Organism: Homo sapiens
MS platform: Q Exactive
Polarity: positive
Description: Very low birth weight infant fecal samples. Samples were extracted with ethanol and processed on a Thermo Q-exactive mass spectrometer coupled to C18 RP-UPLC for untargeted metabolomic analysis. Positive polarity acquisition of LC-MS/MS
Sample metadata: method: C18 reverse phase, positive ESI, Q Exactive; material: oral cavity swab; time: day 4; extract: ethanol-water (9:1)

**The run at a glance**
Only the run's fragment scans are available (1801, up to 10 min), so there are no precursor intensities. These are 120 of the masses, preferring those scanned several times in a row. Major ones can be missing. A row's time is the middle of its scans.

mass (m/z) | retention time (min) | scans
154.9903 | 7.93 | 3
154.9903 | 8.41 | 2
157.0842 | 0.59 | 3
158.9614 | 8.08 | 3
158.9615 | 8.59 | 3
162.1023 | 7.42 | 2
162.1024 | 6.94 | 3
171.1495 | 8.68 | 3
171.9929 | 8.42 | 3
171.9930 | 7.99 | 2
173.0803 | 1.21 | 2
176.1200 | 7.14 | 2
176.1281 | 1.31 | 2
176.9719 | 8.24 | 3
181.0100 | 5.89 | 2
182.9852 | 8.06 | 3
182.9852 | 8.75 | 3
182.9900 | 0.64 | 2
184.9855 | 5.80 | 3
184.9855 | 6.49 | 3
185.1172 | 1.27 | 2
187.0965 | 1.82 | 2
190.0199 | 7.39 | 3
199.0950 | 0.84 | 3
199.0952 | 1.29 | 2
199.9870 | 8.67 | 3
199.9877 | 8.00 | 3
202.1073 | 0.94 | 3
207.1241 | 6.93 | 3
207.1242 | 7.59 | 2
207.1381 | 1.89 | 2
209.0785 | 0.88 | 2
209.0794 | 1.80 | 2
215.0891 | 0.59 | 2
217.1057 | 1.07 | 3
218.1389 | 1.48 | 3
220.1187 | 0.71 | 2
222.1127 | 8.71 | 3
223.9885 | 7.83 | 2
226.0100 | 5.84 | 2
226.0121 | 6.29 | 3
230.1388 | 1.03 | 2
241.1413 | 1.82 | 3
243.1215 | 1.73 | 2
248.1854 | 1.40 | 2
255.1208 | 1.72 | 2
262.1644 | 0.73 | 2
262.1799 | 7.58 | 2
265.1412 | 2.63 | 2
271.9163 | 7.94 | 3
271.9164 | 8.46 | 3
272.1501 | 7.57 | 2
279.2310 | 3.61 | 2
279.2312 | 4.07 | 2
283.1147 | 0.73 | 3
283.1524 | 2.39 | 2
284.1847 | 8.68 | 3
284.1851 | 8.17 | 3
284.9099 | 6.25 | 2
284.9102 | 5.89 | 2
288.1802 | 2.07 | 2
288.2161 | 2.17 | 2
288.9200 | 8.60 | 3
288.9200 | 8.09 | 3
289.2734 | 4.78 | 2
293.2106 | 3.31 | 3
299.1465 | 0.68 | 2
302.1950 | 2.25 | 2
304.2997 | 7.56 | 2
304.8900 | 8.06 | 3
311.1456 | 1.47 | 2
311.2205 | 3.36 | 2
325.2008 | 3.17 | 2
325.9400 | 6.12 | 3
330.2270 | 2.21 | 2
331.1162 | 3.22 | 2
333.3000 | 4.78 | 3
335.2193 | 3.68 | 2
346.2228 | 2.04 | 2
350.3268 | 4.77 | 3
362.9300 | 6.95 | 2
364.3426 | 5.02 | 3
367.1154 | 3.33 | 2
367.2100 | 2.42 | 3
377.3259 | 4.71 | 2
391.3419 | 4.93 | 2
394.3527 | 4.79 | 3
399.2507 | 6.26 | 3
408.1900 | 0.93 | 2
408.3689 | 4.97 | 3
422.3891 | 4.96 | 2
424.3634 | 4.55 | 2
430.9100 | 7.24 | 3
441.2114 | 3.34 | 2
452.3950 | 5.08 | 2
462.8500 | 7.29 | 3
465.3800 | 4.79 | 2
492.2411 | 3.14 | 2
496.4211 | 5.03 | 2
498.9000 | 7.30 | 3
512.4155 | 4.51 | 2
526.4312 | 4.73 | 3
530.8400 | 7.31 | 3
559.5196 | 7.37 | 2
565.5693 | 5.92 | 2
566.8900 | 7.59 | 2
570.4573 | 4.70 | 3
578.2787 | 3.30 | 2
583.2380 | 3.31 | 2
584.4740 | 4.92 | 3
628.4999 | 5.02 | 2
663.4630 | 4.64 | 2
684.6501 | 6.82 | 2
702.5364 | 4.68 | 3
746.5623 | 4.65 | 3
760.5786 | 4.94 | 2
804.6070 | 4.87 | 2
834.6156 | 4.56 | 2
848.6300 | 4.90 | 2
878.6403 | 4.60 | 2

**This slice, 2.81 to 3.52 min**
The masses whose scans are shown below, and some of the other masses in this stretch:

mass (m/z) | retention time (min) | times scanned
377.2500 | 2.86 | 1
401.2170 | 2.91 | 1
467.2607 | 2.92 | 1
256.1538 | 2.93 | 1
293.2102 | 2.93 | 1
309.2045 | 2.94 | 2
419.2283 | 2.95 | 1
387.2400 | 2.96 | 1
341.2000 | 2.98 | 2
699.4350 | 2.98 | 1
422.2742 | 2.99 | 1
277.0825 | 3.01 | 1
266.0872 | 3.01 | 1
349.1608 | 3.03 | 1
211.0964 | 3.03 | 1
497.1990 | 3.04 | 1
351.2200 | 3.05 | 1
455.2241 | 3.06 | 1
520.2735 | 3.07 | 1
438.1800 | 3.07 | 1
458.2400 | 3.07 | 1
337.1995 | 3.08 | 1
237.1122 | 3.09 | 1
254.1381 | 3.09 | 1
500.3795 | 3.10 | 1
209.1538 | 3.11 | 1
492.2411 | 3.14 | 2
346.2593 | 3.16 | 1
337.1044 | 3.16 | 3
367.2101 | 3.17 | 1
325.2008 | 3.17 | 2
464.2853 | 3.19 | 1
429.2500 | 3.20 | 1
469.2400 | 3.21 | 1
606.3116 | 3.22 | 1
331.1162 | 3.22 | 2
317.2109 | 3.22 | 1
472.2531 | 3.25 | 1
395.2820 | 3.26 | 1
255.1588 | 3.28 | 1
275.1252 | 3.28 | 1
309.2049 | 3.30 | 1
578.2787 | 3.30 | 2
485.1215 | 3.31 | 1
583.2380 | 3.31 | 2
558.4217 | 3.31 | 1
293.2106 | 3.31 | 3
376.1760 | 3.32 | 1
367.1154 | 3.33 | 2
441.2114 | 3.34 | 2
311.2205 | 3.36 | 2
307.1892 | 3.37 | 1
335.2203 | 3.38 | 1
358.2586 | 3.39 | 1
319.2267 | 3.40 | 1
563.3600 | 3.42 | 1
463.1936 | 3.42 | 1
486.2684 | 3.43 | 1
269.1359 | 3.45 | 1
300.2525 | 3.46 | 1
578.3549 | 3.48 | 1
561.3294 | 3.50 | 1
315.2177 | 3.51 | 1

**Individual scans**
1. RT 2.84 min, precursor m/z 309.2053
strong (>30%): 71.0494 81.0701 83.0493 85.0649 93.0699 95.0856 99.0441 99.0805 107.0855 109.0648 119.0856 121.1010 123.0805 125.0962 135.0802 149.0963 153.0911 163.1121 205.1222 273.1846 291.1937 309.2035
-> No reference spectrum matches. Formula: undetermined. Mass differences fit 2 H2O to 273.1846. Low-mass fragments fit 163.1121 C11H15O+, 125.0962 C8H13O+, 123.0805 C8H11O+, 99.0441 C5H7O2+, 83.0493 C5H7O+.

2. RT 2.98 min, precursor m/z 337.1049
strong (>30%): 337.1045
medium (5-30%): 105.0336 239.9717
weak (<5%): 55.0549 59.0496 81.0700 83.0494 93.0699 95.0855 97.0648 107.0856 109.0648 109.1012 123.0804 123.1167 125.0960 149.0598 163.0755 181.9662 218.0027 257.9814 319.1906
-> Ion formula probably C15H22KO6+. This scan alone may not settle the call.

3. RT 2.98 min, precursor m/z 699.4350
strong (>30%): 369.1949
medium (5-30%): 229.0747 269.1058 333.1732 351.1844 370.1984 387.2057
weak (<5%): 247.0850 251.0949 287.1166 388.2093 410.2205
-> Ion formula probably C37H63O12+. This scan alone may not settle the call. Much of the strong signal is not assigned to this ion.

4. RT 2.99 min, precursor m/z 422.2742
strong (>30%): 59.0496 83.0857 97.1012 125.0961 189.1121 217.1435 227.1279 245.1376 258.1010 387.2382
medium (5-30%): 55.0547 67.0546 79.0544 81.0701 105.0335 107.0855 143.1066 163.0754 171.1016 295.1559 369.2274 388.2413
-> Likely formula C20H36O8 ([M+NH4]+, ion C20H40NO8+). This scan alone may not settle the call.

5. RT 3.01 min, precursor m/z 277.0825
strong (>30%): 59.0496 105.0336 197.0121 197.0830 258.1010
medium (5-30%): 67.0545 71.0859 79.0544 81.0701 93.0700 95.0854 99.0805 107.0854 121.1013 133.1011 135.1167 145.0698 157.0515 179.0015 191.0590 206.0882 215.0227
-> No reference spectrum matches. Formula: undetermined. Low-mass fragments fit 107.0854 C8H11+, 99.0805 C6H11O+, 93.0700 C7H9+, 81.0701 C6H9+, 59.0496 C3H7O+.

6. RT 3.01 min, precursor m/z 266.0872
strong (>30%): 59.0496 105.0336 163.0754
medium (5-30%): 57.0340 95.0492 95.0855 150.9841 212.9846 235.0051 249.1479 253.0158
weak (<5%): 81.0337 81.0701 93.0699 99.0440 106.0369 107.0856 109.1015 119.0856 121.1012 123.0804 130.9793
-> Ion formula probably C9H16NO8+. This spectrum alone may not be enough to confirm it.

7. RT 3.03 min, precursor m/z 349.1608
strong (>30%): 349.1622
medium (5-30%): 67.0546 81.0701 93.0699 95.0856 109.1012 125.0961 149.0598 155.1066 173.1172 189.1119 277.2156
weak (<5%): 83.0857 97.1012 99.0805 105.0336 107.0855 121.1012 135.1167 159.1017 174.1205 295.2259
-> Ion formula probably C17H26NaO6+.
Ranked candidates for C17H26O6 [M+Na]+: 2-[2-[2-(2-ethoxyethoxy)ethoxy]ethoxy]ethyl benzoate, CCOCCOCCOCCOCCOC(=O)c1ccccc1: 0.49; other: 0.51

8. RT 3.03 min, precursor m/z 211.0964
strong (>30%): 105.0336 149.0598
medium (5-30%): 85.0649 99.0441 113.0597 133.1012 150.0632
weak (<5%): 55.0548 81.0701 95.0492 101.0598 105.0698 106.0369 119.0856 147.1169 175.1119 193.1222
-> Tentatively 2-(2-Hydroxyethoxy)ethyl benzoate, O=C(OCCOCCO)c1ccccc1 or a related isomer (C11H14O4, [M+H]+). Likely class: Benzene and substituted derivatives.
Ranked candidates for C11H14O4 [M+H]+: 2-(2-Hydroxyethoxy)ethyl benzoate, O=C(OCCOCCO)c1ccccc1: 0.43; other: 0.57

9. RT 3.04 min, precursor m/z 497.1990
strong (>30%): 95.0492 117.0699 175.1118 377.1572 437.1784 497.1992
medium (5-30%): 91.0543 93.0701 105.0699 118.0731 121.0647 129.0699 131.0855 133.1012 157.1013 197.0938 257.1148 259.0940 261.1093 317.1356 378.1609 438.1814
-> Likely formula C22H34O11 ([M+Na]+, ion C22H34NaO11+).

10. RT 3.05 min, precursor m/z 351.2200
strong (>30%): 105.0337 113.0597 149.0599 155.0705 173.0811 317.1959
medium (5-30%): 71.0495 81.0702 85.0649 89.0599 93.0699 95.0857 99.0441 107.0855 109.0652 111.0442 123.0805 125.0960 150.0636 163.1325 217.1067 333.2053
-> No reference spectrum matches. Ranked ion formulas (unconfirmed): C17H35O5S+ 0.58. Top candidate: [M+H]+ of C17H34O5S. Low-mass fragments fit 125.0960 C8H13O+, 113.0597 C6H9O2+, 107.0855 C8H11+, 99.0441 C5H7O2+, 89.0599 C4H9O2+.

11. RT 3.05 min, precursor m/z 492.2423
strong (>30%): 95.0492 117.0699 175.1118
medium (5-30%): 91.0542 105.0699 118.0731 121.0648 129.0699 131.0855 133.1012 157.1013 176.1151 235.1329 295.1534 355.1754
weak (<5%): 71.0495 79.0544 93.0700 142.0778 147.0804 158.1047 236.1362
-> Likely formula C22H34O11 ([M+NH4]+, ion C22H38NO11+).

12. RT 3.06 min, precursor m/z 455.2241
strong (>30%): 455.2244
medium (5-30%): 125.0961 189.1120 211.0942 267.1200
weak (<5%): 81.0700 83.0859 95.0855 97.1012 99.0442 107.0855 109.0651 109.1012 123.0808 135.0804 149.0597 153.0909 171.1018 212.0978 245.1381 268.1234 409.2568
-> Ion formula probably C21H36NaO9+.

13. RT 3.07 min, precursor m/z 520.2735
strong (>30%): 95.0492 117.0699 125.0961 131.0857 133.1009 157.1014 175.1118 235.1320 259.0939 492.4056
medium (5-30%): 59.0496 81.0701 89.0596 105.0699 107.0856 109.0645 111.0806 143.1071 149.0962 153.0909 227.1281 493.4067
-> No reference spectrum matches. Formula: undetermined. Low-mass fragments fit 157.1014 C12H13+, 131.0857 C10H11+, 125.0961 C8H13O+, 117.0699 C9H9+, 95.0492 C6H7O+.

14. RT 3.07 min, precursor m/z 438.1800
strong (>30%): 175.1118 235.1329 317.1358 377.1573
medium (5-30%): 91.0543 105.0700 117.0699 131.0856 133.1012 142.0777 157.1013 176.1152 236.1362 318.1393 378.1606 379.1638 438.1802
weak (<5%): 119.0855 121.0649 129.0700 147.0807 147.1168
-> Ion formula probably C20H30NaO9+. The selected precursor is its M+1 isotope peak.

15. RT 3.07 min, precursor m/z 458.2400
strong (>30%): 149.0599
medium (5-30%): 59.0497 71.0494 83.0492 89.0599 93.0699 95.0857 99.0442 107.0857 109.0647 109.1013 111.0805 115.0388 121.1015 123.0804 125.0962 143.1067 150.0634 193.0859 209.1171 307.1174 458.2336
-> Likely formula C22H32O9 ([M+NH4]+, ion C22H36NO9+).

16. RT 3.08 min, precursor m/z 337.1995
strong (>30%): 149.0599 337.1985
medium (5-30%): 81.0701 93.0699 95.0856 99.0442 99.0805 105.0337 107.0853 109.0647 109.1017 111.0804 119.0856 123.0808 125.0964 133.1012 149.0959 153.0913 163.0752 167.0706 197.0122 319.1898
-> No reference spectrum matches. Formula: undetermined. Mass differences fit H2O to 319.1898. Low-mass fragments fit 123.0808 C8H11O+, 109.0647 C7H9O+, 107.0853 C8H11+, 95.0856 C7H11+, 81.0701 C6H9+.

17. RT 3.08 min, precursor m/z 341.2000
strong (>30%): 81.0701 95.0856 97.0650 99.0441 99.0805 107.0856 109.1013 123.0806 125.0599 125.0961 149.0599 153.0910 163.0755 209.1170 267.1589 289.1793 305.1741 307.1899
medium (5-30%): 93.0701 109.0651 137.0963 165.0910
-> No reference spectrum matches. Formula: undetermined. Low-mass fragments fit 125.0961 C8H13O+, 123.0806 C8H11O+, 107.0856 C8H11+, 97.0650 C6H9O+, 81.0701 C6H9+.

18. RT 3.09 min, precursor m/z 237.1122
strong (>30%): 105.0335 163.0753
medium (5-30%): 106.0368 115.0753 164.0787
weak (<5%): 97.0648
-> Likely formula C13H16O4 ([M+H]+, ion C13H17O4+). This scan alone may not settle the call.

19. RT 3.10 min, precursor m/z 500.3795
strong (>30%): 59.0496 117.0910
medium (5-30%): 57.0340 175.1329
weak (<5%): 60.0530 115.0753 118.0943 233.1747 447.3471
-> [M+NH4]+ of C24H50O9, probably PPG (8), CC(O)COC(C)COC(C)COC(C)COC(C)COC(C)COC(C)COC(C)CO.
Ranked candidates for C24H50O9 [M+NH4]+: PPG (8), CC(O)COC(C)COC(C)COC(C)COC(C)COC(C)COC(C)COC(C)CO: 0.72; CC(O)COC(C)COC(C)COC(C)COCC(C)OCC(C)OCC(C)OCC(C)O: 0.06; other: 0.22

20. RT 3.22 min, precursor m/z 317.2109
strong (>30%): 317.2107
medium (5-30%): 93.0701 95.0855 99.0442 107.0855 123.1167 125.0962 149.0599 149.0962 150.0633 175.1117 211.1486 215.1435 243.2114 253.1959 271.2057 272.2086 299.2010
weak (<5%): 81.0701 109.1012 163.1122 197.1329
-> The ion is C20H29O3+.

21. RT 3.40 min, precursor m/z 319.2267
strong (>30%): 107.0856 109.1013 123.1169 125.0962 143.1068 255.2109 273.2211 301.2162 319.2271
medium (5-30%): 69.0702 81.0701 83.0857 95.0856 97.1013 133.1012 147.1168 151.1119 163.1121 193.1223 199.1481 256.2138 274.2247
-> The ion is C20H31O3+.

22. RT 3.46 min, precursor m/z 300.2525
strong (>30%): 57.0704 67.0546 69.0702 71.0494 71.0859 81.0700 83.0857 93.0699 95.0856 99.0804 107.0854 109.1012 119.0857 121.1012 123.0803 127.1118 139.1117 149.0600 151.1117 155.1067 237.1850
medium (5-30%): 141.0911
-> Ion formula probably C17H34NO3+.

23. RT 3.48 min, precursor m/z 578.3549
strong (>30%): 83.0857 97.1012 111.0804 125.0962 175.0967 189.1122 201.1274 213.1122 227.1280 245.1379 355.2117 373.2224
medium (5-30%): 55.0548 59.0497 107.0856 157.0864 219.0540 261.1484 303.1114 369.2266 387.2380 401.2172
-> The ion is C28H52NO11+. Likely class: Glycerolipids.

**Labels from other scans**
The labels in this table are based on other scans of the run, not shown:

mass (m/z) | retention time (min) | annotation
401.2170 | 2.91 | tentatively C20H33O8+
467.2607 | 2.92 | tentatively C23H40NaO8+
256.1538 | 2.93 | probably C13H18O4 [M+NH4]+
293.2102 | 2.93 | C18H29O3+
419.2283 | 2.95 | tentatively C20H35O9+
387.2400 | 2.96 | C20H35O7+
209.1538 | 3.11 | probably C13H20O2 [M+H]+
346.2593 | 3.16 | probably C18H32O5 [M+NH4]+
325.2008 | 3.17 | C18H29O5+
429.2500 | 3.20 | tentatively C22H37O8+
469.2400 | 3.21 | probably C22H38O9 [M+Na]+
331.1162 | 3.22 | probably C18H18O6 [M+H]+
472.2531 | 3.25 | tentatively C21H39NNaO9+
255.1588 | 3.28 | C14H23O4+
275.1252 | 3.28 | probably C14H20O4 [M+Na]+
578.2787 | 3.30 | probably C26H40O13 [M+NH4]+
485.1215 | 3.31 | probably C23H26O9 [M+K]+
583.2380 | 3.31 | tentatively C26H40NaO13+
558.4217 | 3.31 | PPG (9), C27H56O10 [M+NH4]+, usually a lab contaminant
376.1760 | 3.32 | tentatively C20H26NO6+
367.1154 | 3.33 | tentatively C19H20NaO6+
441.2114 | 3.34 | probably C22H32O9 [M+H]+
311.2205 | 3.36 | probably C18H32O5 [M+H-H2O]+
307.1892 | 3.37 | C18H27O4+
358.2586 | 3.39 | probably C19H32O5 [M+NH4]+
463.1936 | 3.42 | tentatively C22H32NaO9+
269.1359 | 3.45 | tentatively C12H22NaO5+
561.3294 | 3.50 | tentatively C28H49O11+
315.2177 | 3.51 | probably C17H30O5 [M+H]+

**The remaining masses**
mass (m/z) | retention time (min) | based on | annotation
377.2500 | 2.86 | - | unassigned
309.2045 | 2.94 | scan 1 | unassigned
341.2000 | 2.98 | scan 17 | unassigned
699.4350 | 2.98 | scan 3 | tentatively C37H63O12+ (the spectrum may be mixed)
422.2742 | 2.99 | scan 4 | probably C20H36O8 [M+NH4]+
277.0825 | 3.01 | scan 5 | unassigned
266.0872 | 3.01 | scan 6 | tentatively C9H16NO8+
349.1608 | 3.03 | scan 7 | tentatively C17H26NaO6+
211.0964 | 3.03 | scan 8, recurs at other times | tentatively 2-(2-Hydroxyethoxy)ethyl benzoate or an isomer, C11H14O4 [M+H]+, usually a lab contaminant (perhaps background, or a peak's tail)
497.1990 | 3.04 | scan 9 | probably C22H34O11 [M+Na]+
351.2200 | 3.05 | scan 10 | unassigned
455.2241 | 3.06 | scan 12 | tentatively C21H36NaO9+
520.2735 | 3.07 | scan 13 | unassigned
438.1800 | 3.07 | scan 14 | perhaps an isotope peak of C20H30NaO9+
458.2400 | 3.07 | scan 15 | probably C22H32O9 [M+NH4]+
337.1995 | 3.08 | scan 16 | unassigned
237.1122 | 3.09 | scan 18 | probably C13H16O4 [M+H]+
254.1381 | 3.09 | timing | probably [M+NH4]+ of the molecule that gives 237.1122 (C13H16O4)
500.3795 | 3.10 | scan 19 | likely PPG (8), C24H50O9 [M+NH4]+, usually a lab contaminant
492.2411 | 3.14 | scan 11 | probably C22H34O11 [M+NH4]+
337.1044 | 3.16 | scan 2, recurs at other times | tentatively C15H22KO6+ (perhaps background, or a peak's tail)
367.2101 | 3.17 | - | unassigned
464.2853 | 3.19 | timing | probably [M+NH4]+ of the molecule that gives 469.2400 (C22H38O9)
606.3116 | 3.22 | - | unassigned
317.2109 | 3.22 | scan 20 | C20H29O3+
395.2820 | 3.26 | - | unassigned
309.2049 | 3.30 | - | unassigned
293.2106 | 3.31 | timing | probably [M+H-2H2O]+ of the molecule that gives 311.2205 (C18H32O5)
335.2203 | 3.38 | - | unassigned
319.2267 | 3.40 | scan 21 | C20H31O3+
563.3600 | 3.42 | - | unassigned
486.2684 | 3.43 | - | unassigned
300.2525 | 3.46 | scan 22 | tentatively C17H34NO3+
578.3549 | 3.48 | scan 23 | C28H52NO11+

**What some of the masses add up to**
- At 3.09 min, 2 masses probably come from one molecule, C13H16O4: 237.1122 [M+H]+ and 254.1381 [M+NH4]+.
- At 3.21 min, 2 masses probably come from one molecule, C22H38O9: 469.2400 [M+Na]+ and 464.2853 [M+NH4]+.
- At 3.36 min, 2 masses probably come from one molecule, C18H32O5: 311.2205 [M+H-H2O]+ and 293.2106 [M+H-2H2O]+.